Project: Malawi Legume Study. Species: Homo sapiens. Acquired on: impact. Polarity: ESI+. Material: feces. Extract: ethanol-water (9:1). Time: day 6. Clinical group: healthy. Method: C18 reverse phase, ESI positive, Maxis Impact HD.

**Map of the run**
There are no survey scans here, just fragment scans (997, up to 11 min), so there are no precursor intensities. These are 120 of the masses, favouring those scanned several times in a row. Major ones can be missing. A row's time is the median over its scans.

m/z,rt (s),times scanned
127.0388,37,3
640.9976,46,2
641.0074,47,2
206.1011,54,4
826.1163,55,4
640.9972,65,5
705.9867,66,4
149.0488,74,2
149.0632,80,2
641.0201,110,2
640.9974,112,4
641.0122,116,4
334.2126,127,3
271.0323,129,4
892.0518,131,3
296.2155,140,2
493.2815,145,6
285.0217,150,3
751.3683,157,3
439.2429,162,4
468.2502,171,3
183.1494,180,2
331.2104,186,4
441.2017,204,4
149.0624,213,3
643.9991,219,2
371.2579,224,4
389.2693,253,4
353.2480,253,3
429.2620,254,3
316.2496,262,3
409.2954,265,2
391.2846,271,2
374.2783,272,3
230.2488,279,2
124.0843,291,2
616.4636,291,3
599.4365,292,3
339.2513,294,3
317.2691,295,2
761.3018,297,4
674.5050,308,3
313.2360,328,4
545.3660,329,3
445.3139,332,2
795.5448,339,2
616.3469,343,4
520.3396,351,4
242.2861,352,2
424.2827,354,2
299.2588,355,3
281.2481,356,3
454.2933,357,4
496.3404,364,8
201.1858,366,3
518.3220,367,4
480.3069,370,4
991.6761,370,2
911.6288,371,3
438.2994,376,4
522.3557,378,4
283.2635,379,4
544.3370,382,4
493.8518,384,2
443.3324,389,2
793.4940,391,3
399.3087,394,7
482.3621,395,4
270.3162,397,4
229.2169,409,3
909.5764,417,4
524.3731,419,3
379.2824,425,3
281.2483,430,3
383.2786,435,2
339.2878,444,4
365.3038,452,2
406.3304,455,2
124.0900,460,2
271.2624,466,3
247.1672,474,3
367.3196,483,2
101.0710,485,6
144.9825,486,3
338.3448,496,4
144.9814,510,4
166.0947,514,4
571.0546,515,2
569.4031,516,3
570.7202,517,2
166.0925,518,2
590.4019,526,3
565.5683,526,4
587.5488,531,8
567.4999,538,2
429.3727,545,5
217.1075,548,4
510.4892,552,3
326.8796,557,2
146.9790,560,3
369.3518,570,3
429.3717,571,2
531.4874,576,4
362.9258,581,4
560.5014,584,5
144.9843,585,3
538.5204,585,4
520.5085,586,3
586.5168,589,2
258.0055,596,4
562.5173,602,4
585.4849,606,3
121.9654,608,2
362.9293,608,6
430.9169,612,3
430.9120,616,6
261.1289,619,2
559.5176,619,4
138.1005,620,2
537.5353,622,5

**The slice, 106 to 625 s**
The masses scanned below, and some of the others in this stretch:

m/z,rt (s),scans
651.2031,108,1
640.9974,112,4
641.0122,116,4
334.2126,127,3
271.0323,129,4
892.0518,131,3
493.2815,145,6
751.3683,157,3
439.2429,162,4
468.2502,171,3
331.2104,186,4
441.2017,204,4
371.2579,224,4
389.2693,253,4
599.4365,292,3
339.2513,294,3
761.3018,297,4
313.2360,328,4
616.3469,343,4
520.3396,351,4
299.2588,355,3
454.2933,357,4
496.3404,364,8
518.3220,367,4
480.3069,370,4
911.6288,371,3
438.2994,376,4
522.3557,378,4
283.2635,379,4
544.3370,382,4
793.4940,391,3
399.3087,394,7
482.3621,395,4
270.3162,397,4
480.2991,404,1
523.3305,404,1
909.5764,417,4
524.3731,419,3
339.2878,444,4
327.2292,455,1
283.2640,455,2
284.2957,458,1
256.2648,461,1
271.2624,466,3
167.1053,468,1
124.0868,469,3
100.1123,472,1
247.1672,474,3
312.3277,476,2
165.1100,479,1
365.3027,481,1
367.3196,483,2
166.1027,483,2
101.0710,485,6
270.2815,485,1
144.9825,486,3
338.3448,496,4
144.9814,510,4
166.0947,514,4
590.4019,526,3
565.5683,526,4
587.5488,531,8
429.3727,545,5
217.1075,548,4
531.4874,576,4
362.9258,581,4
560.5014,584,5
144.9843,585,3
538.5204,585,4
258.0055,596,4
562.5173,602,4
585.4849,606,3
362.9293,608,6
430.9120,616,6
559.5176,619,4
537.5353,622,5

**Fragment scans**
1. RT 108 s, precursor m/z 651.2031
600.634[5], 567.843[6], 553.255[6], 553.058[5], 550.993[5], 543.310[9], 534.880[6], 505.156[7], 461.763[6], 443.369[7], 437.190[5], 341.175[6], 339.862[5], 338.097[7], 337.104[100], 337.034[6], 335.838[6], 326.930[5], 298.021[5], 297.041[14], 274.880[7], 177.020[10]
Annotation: Tentative formulas, best first: C29H35N2O15+ 0.09.

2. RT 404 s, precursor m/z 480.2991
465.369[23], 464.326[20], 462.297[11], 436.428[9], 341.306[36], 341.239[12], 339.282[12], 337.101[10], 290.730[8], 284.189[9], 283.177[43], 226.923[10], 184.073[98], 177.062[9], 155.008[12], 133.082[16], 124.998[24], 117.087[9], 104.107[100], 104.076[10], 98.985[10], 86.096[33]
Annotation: Neutral losses: C2H8NO4P to 339.282. Fragments with one fitting formula: 104.107 C5H14NO+, 86.096 C5H12N+. Possible markers: 104.107 (choline).

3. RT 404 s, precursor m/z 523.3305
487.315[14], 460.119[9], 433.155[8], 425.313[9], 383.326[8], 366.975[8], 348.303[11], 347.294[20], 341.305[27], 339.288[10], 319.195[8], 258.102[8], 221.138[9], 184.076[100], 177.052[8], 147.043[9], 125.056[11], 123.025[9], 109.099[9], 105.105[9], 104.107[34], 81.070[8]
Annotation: Fragments with one fitting formula: 104.107 C5H14NO+, 81.070 C6H9+. Possible markers: 104.107 (choline).

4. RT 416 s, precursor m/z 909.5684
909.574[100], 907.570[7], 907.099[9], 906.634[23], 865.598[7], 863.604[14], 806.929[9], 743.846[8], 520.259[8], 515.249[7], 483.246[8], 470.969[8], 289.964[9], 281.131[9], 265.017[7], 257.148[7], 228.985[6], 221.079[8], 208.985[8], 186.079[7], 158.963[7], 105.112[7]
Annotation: Fragments with one fitting formula: 105.112 C3H13N4+.

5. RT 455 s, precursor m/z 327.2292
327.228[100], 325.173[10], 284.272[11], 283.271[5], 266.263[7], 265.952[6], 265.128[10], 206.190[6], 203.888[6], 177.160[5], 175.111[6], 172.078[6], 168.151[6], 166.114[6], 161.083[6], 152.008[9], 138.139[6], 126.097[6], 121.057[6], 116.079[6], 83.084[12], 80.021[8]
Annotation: Ion formula probably C20H32NaO2+. Another ion of the same compound would help confirm this.

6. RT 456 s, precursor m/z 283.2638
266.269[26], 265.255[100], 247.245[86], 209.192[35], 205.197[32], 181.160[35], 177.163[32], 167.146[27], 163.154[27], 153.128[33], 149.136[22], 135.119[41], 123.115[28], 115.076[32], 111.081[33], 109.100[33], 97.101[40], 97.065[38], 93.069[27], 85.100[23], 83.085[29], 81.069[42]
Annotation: A weak lead: FA 18:1, C18H34O2, [M+H]+. (p = 0.52).
Assigned peaks:
  81.069 C6H9+
  83.085 C6H11+
  85.100 C6H13+
  93.069 C7H9+
  97.065 C6H9O+
  97.101 C7H13+
  109.100 C8H13+
  111.081 C7H11O+
  115.076 C6H11O2+
  153.128 C10H17O+
  181.160 C12H21O+
  209.192 C14H25O+ loss of C4H10O
  265.255 C18H33O+ loss of H2O

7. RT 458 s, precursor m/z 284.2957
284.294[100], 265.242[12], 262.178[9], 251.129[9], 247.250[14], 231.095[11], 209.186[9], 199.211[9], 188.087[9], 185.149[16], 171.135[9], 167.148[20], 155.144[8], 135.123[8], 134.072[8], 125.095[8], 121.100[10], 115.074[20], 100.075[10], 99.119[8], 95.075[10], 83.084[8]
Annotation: Ion formula probably C18H38NO+.

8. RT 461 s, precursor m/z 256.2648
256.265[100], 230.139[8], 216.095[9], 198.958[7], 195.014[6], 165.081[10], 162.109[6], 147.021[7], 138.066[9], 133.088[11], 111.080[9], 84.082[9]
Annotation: Ion formula C16H34NO+; adduct and structure open. This scan alone may not settle the call.

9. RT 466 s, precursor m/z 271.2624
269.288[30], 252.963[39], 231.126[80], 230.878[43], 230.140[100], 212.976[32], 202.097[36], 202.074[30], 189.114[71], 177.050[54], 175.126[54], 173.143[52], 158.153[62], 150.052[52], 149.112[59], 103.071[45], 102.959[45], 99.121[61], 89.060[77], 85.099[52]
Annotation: Ion formula C17H35O2+; adduct and structure open. This scan alone may not settle the call.

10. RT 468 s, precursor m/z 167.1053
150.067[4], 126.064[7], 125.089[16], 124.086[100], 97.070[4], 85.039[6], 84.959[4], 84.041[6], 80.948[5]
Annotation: Unknown.

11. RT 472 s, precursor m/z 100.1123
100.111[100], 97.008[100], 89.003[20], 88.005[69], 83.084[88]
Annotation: Ion formula C6H14N+; adduct and structure open.

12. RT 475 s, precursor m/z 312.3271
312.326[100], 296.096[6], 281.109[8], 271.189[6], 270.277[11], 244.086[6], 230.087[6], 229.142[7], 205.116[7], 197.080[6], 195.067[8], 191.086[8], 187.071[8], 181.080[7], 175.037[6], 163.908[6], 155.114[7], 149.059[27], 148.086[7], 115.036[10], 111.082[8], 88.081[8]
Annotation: Ion formula probably C20H42NO+. This scan alone may not settle the call.

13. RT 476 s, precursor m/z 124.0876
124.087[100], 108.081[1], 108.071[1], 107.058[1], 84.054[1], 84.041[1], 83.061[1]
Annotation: Ion formula probably C6H10N3+. This scan alone may not settle the call.

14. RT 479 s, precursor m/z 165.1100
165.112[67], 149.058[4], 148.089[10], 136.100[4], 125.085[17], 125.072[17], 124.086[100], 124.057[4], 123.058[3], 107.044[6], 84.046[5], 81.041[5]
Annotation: Ion formula probably C6H14N4Na+. The call may need more than this one scan. (p = 0.54).
Assigned peaks:
  81.041 C2H6N2Na+ loss of C4H8N2
  124.086 C6H10N3+
  165.112 precursor

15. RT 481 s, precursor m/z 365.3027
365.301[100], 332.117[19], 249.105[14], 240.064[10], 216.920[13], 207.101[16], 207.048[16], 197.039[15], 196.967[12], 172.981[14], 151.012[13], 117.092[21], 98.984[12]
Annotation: Ion formula probably C21H42NaO3+. Another ion of the same compound would help confirm this.

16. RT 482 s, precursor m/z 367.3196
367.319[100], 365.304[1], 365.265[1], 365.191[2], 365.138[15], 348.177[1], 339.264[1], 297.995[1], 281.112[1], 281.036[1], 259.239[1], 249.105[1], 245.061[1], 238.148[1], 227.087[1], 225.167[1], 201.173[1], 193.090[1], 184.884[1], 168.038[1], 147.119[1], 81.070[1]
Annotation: Ion formula probably C23H43O3+. This scan alone may not settle the call.

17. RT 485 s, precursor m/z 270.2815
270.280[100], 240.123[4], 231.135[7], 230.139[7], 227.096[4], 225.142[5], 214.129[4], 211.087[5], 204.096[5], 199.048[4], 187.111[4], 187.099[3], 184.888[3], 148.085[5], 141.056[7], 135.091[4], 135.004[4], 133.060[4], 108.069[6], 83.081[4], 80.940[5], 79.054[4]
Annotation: Ion formula probably C17H36NO+. This scan alone may not settle the call.

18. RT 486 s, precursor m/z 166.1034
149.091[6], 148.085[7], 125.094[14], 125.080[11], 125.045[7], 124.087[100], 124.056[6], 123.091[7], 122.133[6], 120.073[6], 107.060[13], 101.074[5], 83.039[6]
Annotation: Not annotated.

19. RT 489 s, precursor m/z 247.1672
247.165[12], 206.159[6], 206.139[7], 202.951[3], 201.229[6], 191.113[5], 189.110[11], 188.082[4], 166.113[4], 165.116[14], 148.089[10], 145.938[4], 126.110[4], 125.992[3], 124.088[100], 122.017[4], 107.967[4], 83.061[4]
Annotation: Ion formula C12H19N6+; adduct and structure open. This scan alone may not settle the call. (p = 0.97).
Assigned peaks:
  124.088 C6H10N3+
  206.139 C10H16N5+ loss of C2H3N
  247.165 precursor

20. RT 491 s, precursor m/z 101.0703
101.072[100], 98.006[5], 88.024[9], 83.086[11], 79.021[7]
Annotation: Ion formula probably C4H9N2O+. This scan alone may not settle the call.

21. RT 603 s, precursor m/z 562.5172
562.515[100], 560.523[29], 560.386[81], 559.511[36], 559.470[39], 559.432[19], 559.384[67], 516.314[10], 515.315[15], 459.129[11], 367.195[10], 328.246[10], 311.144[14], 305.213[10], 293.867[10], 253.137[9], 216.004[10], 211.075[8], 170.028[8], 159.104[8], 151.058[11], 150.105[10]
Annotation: Ion formula probably C36H68NO3+. This scan alone may not settle the call. Some main peaks are unassigned, so the spectrum may be mixed.

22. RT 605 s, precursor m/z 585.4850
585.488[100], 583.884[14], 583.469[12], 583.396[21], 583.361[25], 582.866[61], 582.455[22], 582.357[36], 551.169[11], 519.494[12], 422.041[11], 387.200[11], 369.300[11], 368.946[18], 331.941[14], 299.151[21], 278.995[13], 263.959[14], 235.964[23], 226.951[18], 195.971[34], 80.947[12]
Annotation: Ion formula probably C36H66NaO4+. This scan alone may not settle the call. Some main peaks are unassigned, so the spectrum may be mixed.

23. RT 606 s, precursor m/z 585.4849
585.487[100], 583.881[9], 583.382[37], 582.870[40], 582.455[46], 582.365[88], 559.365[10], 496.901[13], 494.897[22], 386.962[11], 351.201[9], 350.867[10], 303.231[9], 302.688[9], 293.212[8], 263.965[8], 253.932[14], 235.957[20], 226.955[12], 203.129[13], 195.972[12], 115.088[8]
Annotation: Ion formula C36H66NaO4+; adduct and structure open. This scan alone may not settle the call. Some main peaks are unassigned, so the spectrum may be mixed.

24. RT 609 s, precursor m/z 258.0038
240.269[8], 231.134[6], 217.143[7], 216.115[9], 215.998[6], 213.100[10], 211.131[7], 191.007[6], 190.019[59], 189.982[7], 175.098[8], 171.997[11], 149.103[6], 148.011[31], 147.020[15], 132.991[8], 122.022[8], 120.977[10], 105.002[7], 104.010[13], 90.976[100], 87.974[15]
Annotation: Reads as inorganic or metal-containing ion. This scan alone may not settle the call. (p = 0.64)

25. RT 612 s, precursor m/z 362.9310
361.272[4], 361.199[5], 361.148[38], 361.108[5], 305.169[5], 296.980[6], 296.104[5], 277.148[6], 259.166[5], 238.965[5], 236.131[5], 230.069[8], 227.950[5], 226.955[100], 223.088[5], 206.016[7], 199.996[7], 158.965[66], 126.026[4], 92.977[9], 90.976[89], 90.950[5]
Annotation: Reads as inorganic or metal-containing ion. (p = 0.80)

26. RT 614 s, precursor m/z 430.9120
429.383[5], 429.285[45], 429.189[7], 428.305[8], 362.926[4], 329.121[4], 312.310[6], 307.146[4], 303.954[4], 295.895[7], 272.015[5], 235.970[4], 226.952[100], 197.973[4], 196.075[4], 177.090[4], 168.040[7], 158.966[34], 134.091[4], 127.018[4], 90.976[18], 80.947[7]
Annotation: Reads as salt cluster ion. This scan alone may not settle the call. (p = 0.63)

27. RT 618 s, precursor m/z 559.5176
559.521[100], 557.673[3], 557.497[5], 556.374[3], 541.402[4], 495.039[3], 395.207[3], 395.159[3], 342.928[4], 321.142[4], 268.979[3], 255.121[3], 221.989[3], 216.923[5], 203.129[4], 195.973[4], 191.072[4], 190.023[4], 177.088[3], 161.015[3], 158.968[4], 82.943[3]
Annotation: Ion formula probably C34H68N2NaO2+. Another ion of the same compound would help confirm this.

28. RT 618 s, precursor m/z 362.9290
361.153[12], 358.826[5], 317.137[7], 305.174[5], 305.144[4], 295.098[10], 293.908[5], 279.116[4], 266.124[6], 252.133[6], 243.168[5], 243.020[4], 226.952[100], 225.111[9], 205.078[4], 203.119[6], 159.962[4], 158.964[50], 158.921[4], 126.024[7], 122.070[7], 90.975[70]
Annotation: Reads as salt cluster ion. (p = 0.80)

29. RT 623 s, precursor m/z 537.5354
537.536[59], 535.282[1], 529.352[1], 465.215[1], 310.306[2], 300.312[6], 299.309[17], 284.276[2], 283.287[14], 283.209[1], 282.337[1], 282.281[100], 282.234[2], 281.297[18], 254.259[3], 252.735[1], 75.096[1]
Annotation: [M+H]+ of C34H68N2O2; a weak lead is N-[2-(hexadecanoylamino)ethyl]hexadecanamide, CCCCCCCCCCCCCCCC(=O)NCCNC(=O)CCCCCCCCCCCCCCC or something close to it. (p = 0.68). Likely class: Fatty Acyls.
Assigned peaks:
  281.297 C18H37N2+
  282.281 C18H36NO+
  537.536 precursor

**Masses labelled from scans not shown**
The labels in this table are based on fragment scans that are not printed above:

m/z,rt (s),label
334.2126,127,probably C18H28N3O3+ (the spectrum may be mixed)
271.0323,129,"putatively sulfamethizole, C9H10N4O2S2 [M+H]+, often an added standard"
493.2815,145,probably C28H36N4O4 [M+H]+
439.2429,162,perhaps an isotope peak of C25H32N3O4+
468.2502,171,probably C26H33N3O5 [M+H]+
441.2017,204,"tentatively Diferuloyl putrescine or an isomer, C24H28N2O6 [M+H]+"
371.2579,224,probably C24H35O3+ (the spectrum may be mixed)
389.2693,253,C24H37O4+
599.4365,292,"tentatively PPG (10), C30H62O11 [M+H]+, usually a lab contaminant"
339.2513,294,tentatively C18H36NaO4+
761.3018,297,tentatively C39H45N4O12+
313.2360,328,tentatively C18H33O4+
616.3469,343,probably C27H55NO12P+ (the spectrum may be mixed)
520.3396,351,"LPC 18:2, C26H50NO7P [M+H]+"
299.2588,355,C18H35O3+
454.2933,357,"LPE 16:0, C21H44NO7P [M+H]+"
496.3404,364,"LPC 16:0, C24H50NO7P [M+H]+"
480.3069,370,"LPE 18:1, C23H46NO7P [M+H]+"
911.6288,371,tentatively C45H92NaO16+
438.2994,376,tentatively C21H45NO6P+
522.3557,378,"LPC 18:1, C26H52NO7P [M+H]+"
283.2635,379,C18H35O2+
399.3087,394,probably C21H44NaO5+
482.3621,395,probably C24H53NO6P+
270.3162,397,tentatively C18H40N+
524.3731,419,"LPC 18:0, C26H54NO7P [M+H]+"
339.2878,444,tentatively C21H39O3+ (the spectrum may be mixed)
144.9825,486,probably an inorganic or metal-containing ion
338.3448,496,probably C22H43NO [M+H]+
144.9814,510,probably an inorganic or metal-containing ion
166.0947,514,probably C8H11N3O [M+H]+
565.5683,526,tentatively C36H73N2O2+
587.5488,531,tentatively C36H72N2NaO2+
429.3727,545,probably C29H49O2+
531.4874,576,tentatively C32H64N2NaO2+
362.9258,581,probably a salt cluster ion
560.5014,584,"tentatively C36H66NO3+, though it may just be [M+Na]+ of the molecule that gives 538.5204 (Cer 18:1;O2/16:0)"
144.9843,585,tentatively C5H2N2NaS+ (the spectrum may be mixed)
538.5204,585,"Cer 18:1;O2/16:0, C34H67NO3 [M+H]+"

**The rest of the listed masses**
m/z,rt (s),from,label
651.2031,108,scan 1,no label
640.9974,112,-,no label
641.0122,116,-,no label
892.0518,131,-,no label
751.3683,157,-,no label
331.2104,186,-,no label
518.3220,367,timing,probably [M+Na]+ of the molecule that gives 496.3404 (LPC 16:0)
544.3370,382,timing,probably [M+Na]+ of the molecule that gives 522.3557 (LPC 18:1)
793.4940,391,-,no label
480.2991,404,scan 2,no label
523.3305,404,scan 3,no label
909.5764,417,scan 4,no label
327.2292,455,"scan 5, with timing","tentatively C20H32NaO2+, though it may just be [M+2Na-H]+ of the molecule that gives 283.2640 (tentatively FA 18:1)"
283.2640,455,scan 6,"tentatively FA 18:1, C18H34O2 [M+H]+"
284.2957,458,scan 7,tentatively C18H38NO+
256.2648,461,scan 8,probably C16H34NO+
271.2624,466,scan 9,probably C17H35O2+
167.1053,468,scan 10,no label
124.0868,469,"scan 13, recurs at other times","tentatively C6H10N3+ (perhaps background, or a peak's tail)"
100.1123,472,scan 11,probably C6H14N+
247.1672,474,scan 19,probably C12H19N6+
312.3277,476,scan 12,tentatively C20H42NO+
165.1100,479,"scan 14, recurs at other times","tentatively C6H14N4Na+ (perhaps background, or a peak's tail)"
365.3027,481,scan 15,tentatively C21H42NaO3+
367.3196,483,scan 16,tentatively C23H43O3+
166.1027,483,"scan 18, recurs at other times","no label (perhaps background, or a peak's tail)"
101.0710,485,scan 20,tentatively C4H9N2O+
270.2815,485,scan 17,tentatively C17H36NO+
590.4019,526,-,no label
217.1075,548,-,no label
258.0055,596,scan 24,probably an inorganic or metal-containing ion
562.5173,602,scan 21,tentatively C36H68NO3+ (the spectrum may be mixed)
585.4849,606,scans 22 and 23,tentatively C36H66NaO4+ (the spectrum may be mixed)
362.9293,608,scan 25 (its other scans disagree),probably an inorganic or metal-containing ion
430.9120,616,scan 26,probably a salt cluster ion
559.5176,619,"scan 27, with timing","probably [M+Na]+ of the molecule that gives 537.5353 (tentatively N-[2-(hexadecanoylamino)ethyl]hexadecanamide or an isomer), usually a lab contaminant"
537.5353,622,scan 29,"tentatively N-[2-(hexadecanoylamino)ethyl]hexadecanamide or an isomer, C34H68N2O2 [M+H]+, usually a lab contaminant"

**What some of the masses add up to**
- At 364 s, 2 masses probably come from one molecule, LPC 16:0 (C24H50NO7P): 496.3404 [M+H]+ and 518.3220 [M+Na]+.
- At 378 s, 2 masses probably come from one molecule, LPC 18:1 (C26H52NO7P): 522.3557 [M+H]+ and 544.3370 [M+Na]+.
- At 622 s, 2 masses probably come from one molecule, tentatively N-[2-(hexadecanoylamino)ethyl]hexadecanamide or an isomer (C34H68N2O2), usually a lab contaminant: 537.5353 [M+H]+ and 559.5176 [M+Na]+.